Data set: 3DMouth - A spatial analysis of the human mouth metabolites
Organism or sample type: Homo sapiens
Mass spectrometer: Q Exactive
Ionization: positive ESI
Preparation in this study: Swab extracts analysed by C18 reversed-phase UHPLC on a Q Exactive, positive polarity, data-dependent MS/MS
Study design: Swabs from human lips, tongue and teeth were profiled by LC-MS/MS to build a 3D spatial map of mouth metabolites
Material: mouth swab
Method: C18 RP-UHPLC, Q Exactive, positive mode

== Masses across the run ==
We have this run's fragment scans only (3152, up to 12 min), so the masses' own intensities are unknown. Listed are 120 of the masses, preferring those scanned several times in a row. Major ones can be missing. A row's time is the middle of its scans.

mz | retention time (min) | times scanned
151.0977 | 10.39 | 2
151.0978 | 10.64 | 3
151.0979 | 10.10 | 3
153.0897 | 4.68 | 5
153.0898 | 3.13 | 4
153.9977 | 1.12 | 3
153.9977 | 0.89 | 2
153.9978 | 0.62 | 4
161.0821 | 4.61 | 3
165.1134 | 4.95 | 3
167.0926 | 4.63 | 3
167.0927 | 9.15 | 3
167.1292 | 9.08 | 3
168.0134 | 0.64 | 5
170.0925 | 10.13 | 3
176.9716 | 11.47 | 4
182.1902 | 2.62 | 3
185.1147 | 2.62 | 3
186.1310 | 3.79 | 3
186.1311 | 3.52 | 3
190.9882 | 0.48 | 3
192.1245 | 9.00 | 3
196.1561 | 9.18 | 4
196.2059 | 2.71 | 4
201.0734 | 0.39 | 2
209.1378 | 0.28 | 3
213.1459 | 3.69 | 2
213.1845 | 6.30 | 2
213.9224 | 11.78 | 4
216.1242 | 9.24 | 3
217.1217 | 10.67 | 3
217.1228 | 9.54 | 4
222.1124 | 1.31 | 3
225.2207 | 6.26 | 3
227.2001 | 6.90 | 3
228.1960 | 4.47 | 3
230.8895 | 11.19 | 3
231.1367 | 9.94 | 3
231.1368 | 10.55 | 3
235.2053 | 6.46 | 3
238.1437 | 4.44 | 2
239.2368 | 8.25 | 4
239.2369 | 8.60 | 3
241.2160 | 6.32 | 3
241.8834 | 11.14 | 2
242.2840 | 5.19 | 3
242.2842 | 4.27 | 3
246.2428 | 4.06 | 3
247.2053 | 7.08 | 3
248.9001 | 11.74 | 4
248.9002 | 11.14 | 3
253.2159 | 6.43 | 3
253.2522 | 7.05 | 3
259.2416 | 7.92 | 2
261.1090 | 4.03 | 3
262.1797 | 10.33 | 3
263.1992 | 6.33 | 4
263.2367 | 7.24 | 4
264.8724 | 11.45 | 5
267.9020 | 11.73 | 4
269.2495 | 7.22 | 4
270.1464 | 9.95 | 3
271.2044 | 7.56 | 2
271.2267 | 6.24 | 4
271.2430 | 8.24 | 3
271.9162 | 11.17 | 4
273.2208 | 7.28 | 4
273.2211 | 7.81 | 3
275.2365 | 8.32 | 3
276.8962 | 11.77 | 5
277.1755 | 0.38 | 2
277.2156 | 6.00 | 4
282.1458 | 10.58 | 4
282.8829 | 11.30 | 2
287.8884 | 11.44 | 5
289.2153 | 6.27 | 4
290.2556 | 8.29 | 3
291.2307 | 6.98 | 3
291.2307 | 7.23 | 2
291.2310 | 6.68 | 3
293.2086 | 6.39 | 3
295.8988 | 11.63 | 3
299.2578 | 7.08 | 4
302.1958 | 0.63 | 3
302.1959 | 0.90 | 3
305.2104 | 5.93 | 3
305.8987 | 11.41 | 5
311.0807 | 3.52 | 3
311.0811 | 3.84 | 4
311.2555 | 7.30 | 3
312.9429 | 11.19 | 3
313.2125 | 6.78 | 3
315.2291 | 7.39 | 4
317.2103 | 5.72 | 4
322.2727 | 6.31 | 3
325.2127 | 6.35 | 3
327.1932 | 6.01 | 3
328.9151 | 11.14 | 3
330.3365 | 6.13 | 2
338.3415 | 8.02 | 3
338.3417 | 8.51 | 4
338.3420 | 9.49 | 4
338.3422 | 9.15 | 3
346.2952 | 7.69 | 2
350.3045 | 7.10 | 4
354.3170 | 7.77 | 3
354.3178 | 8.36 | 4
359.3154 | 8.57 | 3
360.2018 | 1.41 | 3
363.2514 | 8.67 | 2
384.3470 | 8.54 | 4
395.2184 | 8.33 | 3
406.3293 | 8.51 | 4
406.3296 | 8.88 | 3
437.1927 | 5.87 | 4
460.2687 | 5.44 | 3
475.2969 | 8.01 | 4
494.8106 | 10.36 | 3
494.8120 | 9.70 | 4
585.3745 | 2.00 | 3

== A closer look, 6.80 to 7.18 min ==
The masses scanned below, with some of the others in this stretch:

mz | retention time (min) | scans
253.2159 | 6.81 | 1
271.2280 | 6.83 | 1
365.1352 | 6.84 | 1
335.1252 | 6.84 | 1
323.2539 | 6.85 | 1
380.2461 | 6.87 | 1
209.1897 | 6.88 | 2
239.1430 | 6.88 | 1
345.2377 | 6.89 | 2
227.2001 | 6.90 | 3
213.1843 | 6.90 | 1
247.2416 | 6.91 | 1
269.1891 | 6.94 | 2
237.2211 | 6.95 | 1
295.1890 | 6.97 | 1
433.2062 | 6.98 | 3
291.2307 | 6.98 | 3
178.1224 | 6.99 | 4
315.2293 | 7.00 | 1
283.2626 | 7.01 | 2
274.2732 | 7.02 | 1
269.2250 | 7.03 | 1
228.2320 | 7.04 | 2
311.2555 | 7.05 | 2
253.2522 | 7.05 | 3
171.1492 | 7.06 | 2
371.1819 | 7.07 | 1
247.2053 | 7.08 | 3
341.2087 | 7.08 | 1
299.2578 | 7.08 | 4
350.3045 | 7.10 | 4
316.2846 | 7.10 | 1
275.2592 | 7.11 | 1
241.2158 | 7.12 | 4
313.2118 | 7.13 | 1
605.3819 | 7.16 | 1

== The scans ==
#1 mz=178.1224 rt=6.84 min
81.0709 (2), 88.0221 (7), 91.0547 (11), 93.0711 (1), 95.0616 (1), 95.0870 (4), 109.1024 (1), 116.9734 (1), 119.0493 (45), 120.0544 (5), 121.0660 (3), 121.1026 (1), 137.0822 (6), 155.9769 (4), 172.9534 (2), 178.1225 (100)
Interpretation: The ion is C11H16NO+. This scan alone may not settle the call.
Peaks: 178.1225 = C11H16NO+ (precursor); 121.0660 = C8H9O+ loss of C3H7N; 119.0493 = C8H7O+ loss of C3H9N; 91.0547 = C7H7+ loss of C4H9NO

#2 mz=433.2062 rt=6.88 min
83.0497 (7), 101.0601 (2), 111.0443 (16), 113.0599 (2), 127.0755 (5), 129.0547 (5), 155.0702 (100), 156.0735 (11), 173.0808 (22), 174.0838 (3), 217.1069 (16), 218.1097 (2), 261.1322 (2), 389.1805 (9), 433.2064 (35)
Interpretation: [M+H]+ of C20H32O10; best candidate, uncertain: 1,4,7,14,17,20-hexaoxacyclohexacosane-8,13,21,26-tetrone, O=C1CCCCC(=O)OCCOCCOC(=O)CCCCC(=O)OCCOCCO1. Class: Carboxylic acids and derivatives.
Candidates for C20H32O10 [M+H]+, with the chance of each: 1,4,7,14,17,20-hexaoxacyclohexacosane-8,13,21,26-tetrone, O=C1CCCCC(=O)OCCOCCOC(=O)CCCCC(=O)OCCOCCO1, p=0.67; other, p=0.33
Peaks: 433.2064 = C20H33O10+ (precursor); 389.1805 = C18H29O9+ loss of C2H4O; 173.0808 = C8H13O4+; 155.0702 = C8H11O3+; 129.0547 = C6H9O3+; 127.0755 = C7H11O2+; 111.0443 = C6H7O2+; 83.0497 = C5H7O+

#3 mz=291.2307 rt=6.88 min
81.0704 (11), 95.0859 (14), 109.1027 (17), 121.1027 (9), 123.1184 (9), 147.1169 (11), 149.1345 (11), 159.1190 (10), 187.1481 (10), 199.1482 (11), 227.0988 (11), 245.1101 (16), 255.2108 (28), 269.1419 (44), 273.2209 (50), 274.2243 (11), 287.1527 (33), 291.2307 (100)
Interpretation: Precursor loses H2O to 273.2209, 2 H2O to 255.2108. By mass alone: 147.1169 C11H15+, 95.0859 C7H11+, 81.0704 C6H9+.

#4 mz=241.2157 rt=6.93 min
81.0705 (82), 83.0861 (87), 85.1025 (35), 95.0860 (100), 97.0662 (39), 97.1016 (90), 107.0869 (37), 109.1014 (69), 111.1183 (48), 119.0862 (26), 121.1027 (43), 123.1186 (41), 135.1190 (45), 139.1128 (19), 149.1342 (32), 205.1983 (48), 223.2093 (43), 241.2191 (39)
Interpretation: Likely formula C15H28O2 ([M+H]+, ion C15H29O2+). This scan alone may not settle the call.
Peaks: 241.2191 = C15H29O2+ (precursor); 139.1128 = C9H15O+; 119.0862 = C9H11+; 109.1014 = C8H13+; 107.0869 = C8H11+; 97.1016 = C7H13+; 95.0860 = C7H11+; 85.1025 = C6H13+; 83.0861 = C6H11+; 81.0705 = C6H9+

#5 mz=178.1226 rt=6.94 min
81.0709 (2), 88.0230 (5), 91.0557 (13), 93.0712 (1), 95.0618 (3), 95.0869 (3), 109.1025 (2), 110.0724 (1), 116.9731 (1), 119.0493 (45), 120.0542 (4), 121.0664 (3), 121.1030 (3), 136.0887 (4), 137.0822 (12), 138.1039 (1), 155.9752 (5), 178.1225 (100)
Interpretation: The ion is C11H16NO+.
Peaks: 178.1225 = C11H16NO+ (precursor); 119.0493 = C8H7O+ loss of C3H9N; 95.0869 = C7H11+ loss of C4H5NO

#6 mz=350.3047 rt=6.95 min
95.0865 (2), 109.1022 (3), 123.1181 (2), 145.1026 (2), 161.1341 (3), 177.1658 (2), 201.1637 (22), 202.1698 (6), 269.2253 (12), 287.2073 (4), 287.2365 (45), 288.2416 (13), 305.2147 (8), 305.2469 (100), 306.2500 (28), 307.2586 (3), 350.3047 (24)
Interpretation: Best ion formula, uncertain: C22H40NO2+. This scan alone may not settle the call.

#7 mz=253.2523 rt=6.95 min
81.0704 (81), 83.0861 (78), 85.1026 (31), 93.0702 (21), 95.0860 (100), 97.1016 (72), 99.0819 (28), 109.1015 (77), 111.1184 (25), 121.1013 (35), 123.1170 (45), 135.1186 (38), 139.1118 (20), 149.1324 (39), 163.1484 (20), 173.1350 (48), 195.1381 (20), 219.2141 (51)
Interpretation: The ion is C17H33O+.
Candidates, with the chance of each: Methyl hexadecanoate, CCCCCCCCCCCCCCCC(=O)OC as [M+H-H2O]+, p=0.06; FA 17:0, CCCCCCCCCCCCCCCCC(=O)O as [M+H-H2O]+, p=0.06; heptadec-10-en-2-one, CCCCCCC=CCCCCCCCC(C)=O as [M+H]+, p=0.05; 4-hydroxyheptadecan-6-one, CCCCCCCCCCCC(=O)CC(O)CCC as [M+H-H2O]+, p=0.04; other, p=0.79
Peaks: 139.1118 = C9H15O+; 123.1170 = C9H15+; 121.1013 = C9H13+; 109.1015 = C8H13+; 97.1016 = C7H13+; 95.0860 = C7H11+; 93.0702 = C7H9+; 83.0861 = C6H11+; 81.0704 = C6H9+

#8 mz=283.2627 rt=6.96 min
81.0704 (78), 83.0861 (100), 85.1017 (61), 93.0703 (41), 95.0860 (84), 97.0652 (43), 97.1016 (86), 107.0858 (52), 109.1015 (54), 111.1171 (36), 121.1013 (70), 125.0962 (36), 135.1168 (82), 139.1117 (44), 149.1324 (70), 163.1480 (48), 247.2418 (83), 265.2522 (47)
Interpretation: The ion is C18H35O2+.
Peaks: 149.1324 = C11H17+; 139.1117 = C9H15O+; 135.1168 = C10H15+; 125.0962 = C8H13O+; 121.1013 = C9H13+; 111.1171 = C8H15+; 109.1015 = C8H13+; 107.0858 = C8H11+; 97.1016 = C7H13+; 97.0652 = C6H9O+; 95.0860 = C7H11+; 93.0703 = C7H9+; 85.1017 = C6H13+; 83.0861 = C6H11+; 81.0704 = C6H9+

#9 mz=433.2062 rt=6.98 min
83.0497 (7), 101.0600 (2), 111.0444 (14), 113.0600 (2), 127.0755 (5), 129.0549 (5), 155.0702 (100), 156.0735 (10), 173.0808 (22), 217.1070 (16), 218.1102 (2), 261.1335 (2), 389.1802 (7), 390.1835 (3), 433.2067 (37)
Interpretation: [M+H]+ of C20H32O10; best candidate, uncertain: 1,4,7,14,17,20-hexaoxacyclohexacosane-8,13,21,26-tetrone, O=C1CCCCC(=O)OCCOCCOC(=O)CCCCC(=O)OCCOCCO1. Class: Carboxylic acids and derivatives.
Candidates for C20H32O10 [M+H]+, with the chance of each: 1,4,7,14,17,20-hexaoxacyclohexacosane-8,13,21,26-tetrone, O=C1CCCCC(=O)OCCOCCOC(=O)CCCCC(=O)OCCOCCO1, p=0.67; other, p=0.33
Peaks: 433.2067 = C20H33O10+ (precursor); 217.1070 = C10H17O5+; 173.0808 = C8H13O4+; 155.0702 = C8H11O3+; 129.0549 = C6H9O3+; 127.0755 = C7H11O2+; 111.0444 = C6H7O2+; 83.0497 = C5H7O+

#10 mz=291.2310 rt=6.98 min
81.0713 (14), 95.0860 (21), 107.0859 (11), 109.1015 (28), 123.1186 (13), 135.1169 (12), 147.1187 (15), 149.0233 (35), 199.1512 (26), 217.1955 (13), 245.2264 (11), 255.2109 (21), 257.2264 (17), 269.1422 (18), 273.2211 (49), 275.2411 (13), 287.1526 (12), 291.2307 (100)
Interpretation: Precursor loses H2O to 273.2211, 2 H2O to 255.2109, CH2O2 to 245.2264. By mass alone: 135.1169 C10H15+, 109.1015 C8H13+, 107.0859 C8H11+, 95.0860 C7H11+.

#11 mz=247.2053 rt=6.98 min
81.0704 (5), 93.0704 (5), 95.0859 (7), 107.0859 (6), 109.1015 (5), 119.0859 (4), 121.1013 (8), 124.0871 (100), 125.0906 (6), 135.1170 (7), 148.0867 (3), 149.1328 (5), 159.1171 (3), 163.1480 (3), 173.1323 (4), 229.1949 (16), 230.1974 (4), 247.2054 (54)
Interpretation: The ion is C17H27O+.

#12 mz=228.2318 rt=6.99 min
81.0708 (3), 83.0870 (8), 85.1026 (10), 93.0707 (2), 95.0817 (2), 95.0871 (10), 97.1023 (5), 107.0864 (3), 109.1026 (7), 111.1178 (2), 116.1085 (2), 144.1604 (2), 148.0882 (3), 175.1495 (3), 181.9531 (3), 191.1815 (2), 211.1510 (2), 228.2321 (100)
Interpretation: Best ion formula, uncertain: C14H30NO+.

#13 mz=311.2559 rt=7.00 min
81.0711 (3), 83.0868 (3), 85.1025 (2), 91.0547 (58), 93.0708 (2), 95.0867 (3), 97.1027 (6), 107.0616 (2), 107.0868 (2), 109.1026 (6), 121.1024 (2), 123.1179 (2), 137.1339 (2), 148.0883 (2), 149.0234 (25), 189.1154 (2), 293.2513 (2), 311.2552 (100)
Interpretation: Best ion formula, uncertain: C17H36NaO3+.

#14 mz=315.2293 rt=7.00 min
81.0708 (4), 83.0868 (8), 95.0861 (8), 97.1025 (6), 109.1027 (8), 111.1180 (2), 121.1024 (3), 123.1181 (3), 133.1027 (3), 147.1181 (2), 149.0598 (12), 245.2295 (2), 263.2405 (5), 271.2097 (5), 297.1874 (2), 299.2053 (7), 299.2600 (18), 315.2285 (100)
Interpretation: By mass alone: 121.1024 C9H13+, 95.0861 C7H11+, 81.0708 C6H9+.

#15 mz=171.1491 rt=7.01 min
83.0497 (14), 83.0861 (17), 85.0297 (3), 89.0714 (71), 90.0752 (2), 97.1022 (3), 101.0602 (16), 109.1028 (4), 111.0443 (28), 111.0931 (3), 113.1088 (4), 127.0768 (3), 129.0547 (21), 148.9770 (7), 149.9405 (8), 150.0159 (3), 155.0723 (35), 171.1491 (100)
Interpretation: Likely formula C9H18N2O ([M+H]+, ion C9H19N2O+).

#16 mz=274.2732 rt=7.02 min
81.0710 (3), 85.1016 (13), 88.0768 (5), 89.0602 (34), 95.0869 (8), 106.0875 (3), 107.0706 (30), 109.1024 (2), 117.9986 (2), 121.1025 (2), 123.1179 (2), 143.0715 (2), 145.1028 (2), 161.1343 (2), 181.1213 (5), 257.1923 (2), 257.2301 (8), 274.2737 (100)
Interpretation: Best ion formula, uncertain: C16H36NO2+.
Peaks: 274.2737 = C16H36NO2+ (precursor); 123.1179 = C9H15+; 121.1025 = C9H13+; 109.1024 = C8H13+; 85.1016 = C6H13+; 81.0710 = C6H9+

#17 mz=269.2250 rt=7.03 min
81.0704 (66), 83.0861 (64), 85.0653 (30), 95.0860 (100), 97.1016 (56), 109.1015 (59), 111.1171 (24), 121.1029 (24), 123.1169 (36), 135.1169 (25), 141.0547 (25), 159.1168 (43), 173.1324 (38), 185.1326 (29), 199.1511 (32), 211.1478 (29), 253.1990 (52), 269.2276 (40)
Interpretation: Best ion formula, uncertain: C20H29+. This ion alone may not settle the call.
Peaks: 269.2276 = C20H29+ (precursor); 185.1326 = C14H17+ loss of C6H12; 173.1324 = C13H17+ loss of C7H12; 159.1168 = C12H15+; 135.1169 = C10H15+; 123.1169 = C9H15+; 111.1171 = C8H15+; 109.1015 = C8H13+; 97.1016 = C7H13+; 95.0860 = C7H11+; 83.0861 = C6H11+; 81.0704 = C6H9+

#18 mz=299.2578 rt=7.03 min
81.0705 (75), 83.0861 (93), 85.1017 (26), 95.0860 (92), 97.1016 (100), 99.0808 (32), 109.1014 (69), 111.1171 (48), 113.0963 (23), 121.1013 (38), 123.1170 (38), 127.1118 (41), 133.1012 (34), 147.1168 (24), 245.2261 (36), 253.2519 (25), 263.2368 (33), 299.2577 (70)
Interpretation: The ion is C18H35O3+.
Peaks: 299.2577 = C18H35O3+ (precursor); 147.1168 = C11H15+; 133.1012 = C10H13+; 127.1118 = C8H15O+; 123.1170 = C9H15+; 121.1013 = C9H13+; 113.0963 = C7H13O+; 111.1171 = C8H15+; 109.1014 = C8H13+; 99.0808 = C6H11O+; 97.1016 = C7H13+; 95.0860 = C7H11+; 85.1017 = C6H13+; 83.0861 = C6H11+; 81.0705 = C6H9+

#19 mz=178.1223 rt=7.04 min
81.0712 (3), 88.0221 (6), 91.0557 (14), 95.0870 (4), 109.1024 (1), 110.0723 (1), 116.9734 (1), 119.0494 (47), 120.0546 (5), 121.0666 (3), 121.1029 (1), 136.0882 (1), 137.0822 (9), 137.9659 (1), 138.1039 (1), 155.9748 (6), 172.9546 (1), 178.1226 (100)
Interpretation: The ion is C11H16NO+. This scan alone may not settle the call.
Peaks: 178.1226 = C11H16NO+ (precursor); 119.0494 = C8H7O+ loss of C3H9N; 81.0712 = C6H9+ loss of C5H7NO

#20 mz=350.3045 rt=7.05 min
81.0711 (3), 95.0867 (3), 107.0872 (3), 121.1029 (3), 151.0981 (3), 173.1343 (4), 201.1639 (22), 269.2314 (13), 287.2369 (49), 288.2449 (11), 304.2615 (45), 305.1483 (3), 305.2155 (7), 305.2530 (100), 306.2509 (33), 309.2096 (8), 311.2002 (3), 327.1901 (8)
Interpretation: Best ion formula, uncertain: C22H40NO2+. This scan alone may not settle the call.

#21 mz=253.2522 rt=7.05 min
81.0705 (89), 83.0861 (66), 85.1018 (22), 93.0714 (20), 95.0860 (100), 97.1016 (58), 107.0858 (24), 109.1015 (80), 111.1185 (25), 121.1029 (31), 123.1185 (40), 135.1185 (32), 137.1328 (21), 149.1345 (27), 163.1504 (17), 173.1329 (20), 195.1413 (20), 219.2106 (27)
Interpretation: The ion is C17H33O+.
Candidates, with the chance of each: Methyl hexadecanoate, CCCCCCCCCCCCCCCC(=O)OC as [M+H-H2O]+, p=0.06; FA 17:0, CCCCCCCCCCCCCCCCC(=O)O as [M+H-H2O]+, p=0.06; heptadec-10-en-2-one, CCCCCCC=CCCCCCCCC(C)=O as [M+H]+, p=0.05; 4-hydroxyheptadecan-6-one, CCCCCCCCCCCC(=O)CC(O)CCC as [M+H-H2O]+, p=0.04; other, p=0.79
Peaks: 219.2106 = C16H27+; 137.1328 = C10H17+; 109.1015 = C8H13+; 107.0858 = C8H11+; 97.1016 = C7H13+; 95.0860 = C7H11+; 85.1018 = C6H13+; 83.0861 = C6H11+; 81.0705 = C6H9+

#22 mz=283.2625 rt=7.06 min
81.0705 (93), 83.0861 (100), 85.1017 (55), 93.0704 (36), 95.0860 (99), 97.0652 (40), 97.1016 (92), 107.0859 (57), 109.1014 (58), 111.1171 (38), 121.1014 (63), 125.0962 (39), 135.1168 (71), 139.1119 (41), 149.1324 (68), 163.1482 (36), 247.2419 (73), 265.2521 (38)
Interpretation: Likely formula C18H34O2 ([M+H]+, ion C18H35O2+). Class: Fatty Acyls.
Peaks: 247.2419 = C18H31+ loss of 2 H2O; 149.1324 = C11H17+; 139.1119 = C9H15O+; 135.1168 = C10H15+; 125.0962 = C8H13O+; 121.1014 = C9H13+; 111.1171 = C8H15+; 109.1014 = C8H13+; 107.0859 = C8H11+; 97.1016 = C7H13+; 97.0652 = C6H9O+; 95.0860 = C7H11+; 93.0704 = C7H9+; 85.1017 = C6H13+; 83.0861 = C6H11+; 81.0705 = C6H9+

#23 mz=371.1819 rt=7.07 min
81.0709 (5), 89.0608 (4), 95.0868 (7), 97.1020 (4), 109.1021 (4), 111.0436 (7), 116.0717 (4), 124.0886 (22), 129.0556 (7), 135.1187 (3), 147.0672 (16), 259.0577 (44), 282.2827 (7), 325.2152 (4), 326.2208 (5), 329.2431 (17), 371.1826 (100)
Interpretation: By mass alone: 147.0672 C7H7N4+, 129.0556 C6H9O3+, 116.0717 C5H10NO2+, 109.1021 C8H13+, 97.1020 C7H13+.

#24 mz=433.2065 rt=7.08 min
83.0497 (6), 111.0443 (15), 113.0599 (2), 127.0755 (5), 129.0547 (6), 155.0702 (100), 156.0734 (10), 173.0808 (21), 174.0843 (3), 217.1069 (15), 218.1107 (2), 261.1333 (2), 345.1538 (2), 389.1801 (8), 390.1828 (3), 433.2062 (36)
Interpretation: [M+H]+ of C20H32O10; best candidate, uncertain: 1,4,7,14,17,20-hexaoxacyclohexacosane-8,13,21,26-tetrone, O=C1CCCCC(=O)OCCOCCOC(=O)CCCCC(=O)OCCOCCO1. Class: Carboxylic acids and derivatives.
Candidates for C20H32O10 [M+H]+, with the chance of each: 1,4,7,14,17,20-hexaoxacyclohexacosane-8,13,21,26-tetrone, O=C1CCCCC(=O)OCCOCCOC(=O)CCCCC(=O)OCCOCCO1, p=0.67; other, p=0.33
Peaks: 433.2062 = C20H33O10+ (precursor); 173.0808 = C8H13O4+; 155.0702 = C8H11O3+; 129.0547 = C6H9O3+; 127.0755 = C7H11O2+; 111.0443 = C6H7O2+; 83.0497 = C5H7O+

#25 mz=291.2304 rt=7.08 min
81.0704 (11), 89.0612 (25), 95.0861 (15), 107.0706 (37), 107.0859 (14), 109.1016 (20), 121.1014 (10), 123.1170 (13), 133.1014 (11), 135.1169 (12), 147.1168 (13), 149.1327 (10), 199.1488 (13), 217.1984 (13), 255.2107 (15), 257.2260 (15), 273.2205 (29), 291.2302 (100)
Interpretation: Precursor loses H2O to 273.2205, 2 H2O to 255.2107. By mass alone: 149.1327 C11H17+, 147.1168 C11H15+, 135.1169 C10H15+, 133.1014 C10H13+, 123.1170 C9H15+, 121.1014 C9H13+, 109.1016 C8H13+, 107.0859 C8H11+, 95.0861 C7H11+, 81.0704 C6H9+.

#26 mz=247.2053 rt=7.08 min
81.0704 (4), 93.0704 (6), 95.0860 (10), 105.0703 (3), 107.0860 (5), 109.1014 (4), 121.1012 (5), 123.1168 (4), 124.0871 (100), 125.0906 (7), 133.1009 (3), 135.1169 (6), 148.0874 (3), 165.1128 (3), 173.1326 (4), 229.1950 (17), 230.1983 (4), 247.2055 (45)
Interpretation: The ion is C17H27O+.

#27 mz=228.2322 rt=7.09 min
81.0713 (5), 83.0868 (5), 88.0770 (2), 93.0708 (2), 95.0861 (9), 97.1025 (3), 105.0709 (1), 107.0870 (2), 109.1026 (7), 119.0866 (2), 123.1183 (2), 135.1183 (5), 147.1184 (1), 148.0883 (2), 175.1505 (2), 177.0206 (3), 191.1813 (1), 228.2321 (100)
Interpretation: Best ion formula, uncertain: C14H30NO+.

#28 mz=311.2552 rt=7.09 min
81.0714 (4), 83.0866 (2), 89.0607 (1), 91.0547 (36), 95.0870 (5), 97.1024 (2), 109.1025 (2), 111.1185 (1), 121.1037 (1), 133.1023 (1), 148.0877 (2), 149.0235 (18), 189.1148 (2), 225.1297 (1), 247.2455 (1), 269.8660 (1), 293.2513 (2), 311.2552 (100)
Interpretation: By mass alone: 91.0547 C7H7+. Commonly read as 91.0547 (benzyl or tropylium), though other structures fit.

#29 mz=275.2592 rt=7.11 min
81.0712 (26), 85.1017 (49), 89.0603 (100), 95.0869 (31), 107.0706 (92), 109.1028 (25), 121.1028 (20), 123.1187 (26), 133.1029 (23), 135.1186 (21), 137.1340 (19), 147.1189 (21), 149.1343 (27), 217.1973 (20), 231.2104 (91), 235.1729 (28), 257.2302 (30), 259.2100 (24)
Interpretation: Best ion formula, uncertain: C16H35O3+. This scan alone may not settle the call.

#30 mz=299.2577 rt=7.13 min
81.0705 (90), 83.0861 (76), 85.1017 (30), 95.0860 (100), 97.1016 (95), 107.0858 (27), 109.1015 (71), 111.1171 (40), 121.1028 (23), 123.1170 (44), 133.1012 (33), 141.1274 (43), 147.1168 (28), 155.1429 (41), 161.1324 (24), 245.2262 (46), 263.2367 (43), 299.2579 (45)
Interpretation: The ion is C18H35O3+.
Peaks: 299.2579 = C18H35O3+ (precursor); 161.1324 = C12H17+; 155.1429 = C10H19O+; 147.1168 = C11H15+; 141.1274 = C9H17O+; 133.1012 = C10H13+; 123.1170 = C9H15+; 111.1171 = C8H15+; 109.1015 = C8H13+; 107.0858 = C8H11+; 97.1016 = C7H13+; 95.0860 = C7H11+; 85.1017 = C6H13+; 83.0861 = C6H11+; 81.0705 = C6H9+

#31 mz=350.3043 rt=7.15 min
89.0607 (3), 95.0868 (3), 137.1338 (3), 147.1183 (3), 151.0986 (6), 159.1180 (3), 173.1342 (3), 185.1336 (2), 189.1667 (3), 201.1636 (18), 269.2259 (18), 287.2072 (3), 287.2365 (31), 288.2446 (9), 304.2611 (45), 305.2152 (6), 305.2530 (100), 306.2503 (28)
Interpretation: Best ion formula, uncertain: C22H40NO2+. This scan alone may not settle the call.

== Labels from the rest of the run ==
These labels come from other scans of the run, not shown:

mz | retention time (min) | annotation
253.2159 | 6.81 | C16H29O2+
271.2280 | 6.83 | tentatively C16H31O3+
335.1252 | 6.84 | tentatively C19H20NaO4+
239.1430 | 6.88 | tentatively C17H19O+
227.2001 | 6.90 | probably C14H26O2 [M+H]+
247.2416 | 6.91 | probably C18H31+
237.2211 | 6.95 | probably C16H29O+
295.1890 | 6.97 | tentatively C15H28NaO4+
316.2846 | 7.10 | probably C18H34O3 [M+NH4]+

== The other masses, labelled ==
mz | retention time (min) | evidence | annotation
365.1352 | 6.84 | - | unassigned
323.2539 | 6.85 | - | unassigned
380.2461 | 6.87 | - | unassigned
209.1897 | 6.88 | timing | probably [M+H-H2O]+ of the molecule that gives 227.2001 (C14H26O2)
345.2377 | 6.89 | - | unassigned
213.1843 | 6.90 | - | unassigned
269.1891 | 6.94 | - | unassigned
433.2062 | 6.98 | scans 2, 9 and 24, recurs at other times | tentatively 1,4,7,14,17,20-hexaoxacyclohexacosane-8,13,21,26-tetrone, C20H32O10 [M+H]+, usually a lab contaminant (perhaps background, or a peak's tail)
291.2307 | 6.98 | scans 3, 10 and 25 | unassigned
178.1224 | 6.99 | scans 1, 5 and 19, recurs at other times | probably C11H16NO+ (perhaps background, or a peak's tail)
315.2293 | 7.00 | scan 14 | unassigned
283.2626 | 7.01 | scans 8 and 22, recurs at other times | probably C18H34O2 [M+H]+ (perhaps background, or a peak's tail)
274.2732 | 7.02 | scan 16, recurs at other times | tentatively C16H36NO2+ (perhaps background, or a peak's tail)
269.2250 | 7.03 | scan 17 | tentatively C20H29+
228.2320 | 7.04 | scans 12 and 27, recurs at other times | tentatively C14H30NO+ (perhaps background, or a peak's tail)
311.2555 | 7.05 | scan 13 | tentatively C17H36NaO3+
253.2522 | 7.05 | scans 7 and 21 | C17H33O+
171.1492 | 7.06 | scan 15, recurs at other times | probably C9H18N2O [M+H]+ (perhaps background, or a peak's tail)
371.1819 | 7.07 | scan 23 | unassigned
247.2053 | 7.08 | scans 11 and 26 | probably C17H27O+
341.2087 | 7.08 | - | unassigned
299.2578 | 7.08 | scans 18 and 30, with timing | probably [M+H]+ of the molecule that gives 316.2846 (C18H34O3)
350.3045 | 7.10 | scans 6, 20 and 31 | tentatively C22H40NO2+
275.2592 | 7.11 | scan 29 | tentatively C16H35O3+
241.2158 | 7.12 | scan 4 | probably C15H28O2 [M+H]+
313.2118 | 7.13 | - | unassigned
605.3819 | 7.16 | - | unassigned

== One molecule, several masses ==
- At 6.90 min, 2 masses probably come from one molecule, C14H26O2: 227.2001 [M+H]+ and 209.1897 [M+H-H2O]+.
- At 7.10 min, 2 masses probably come from one molecule, C18H34O3: 316.2846 [M+NH4]+ and 299.2578 [M+H]+.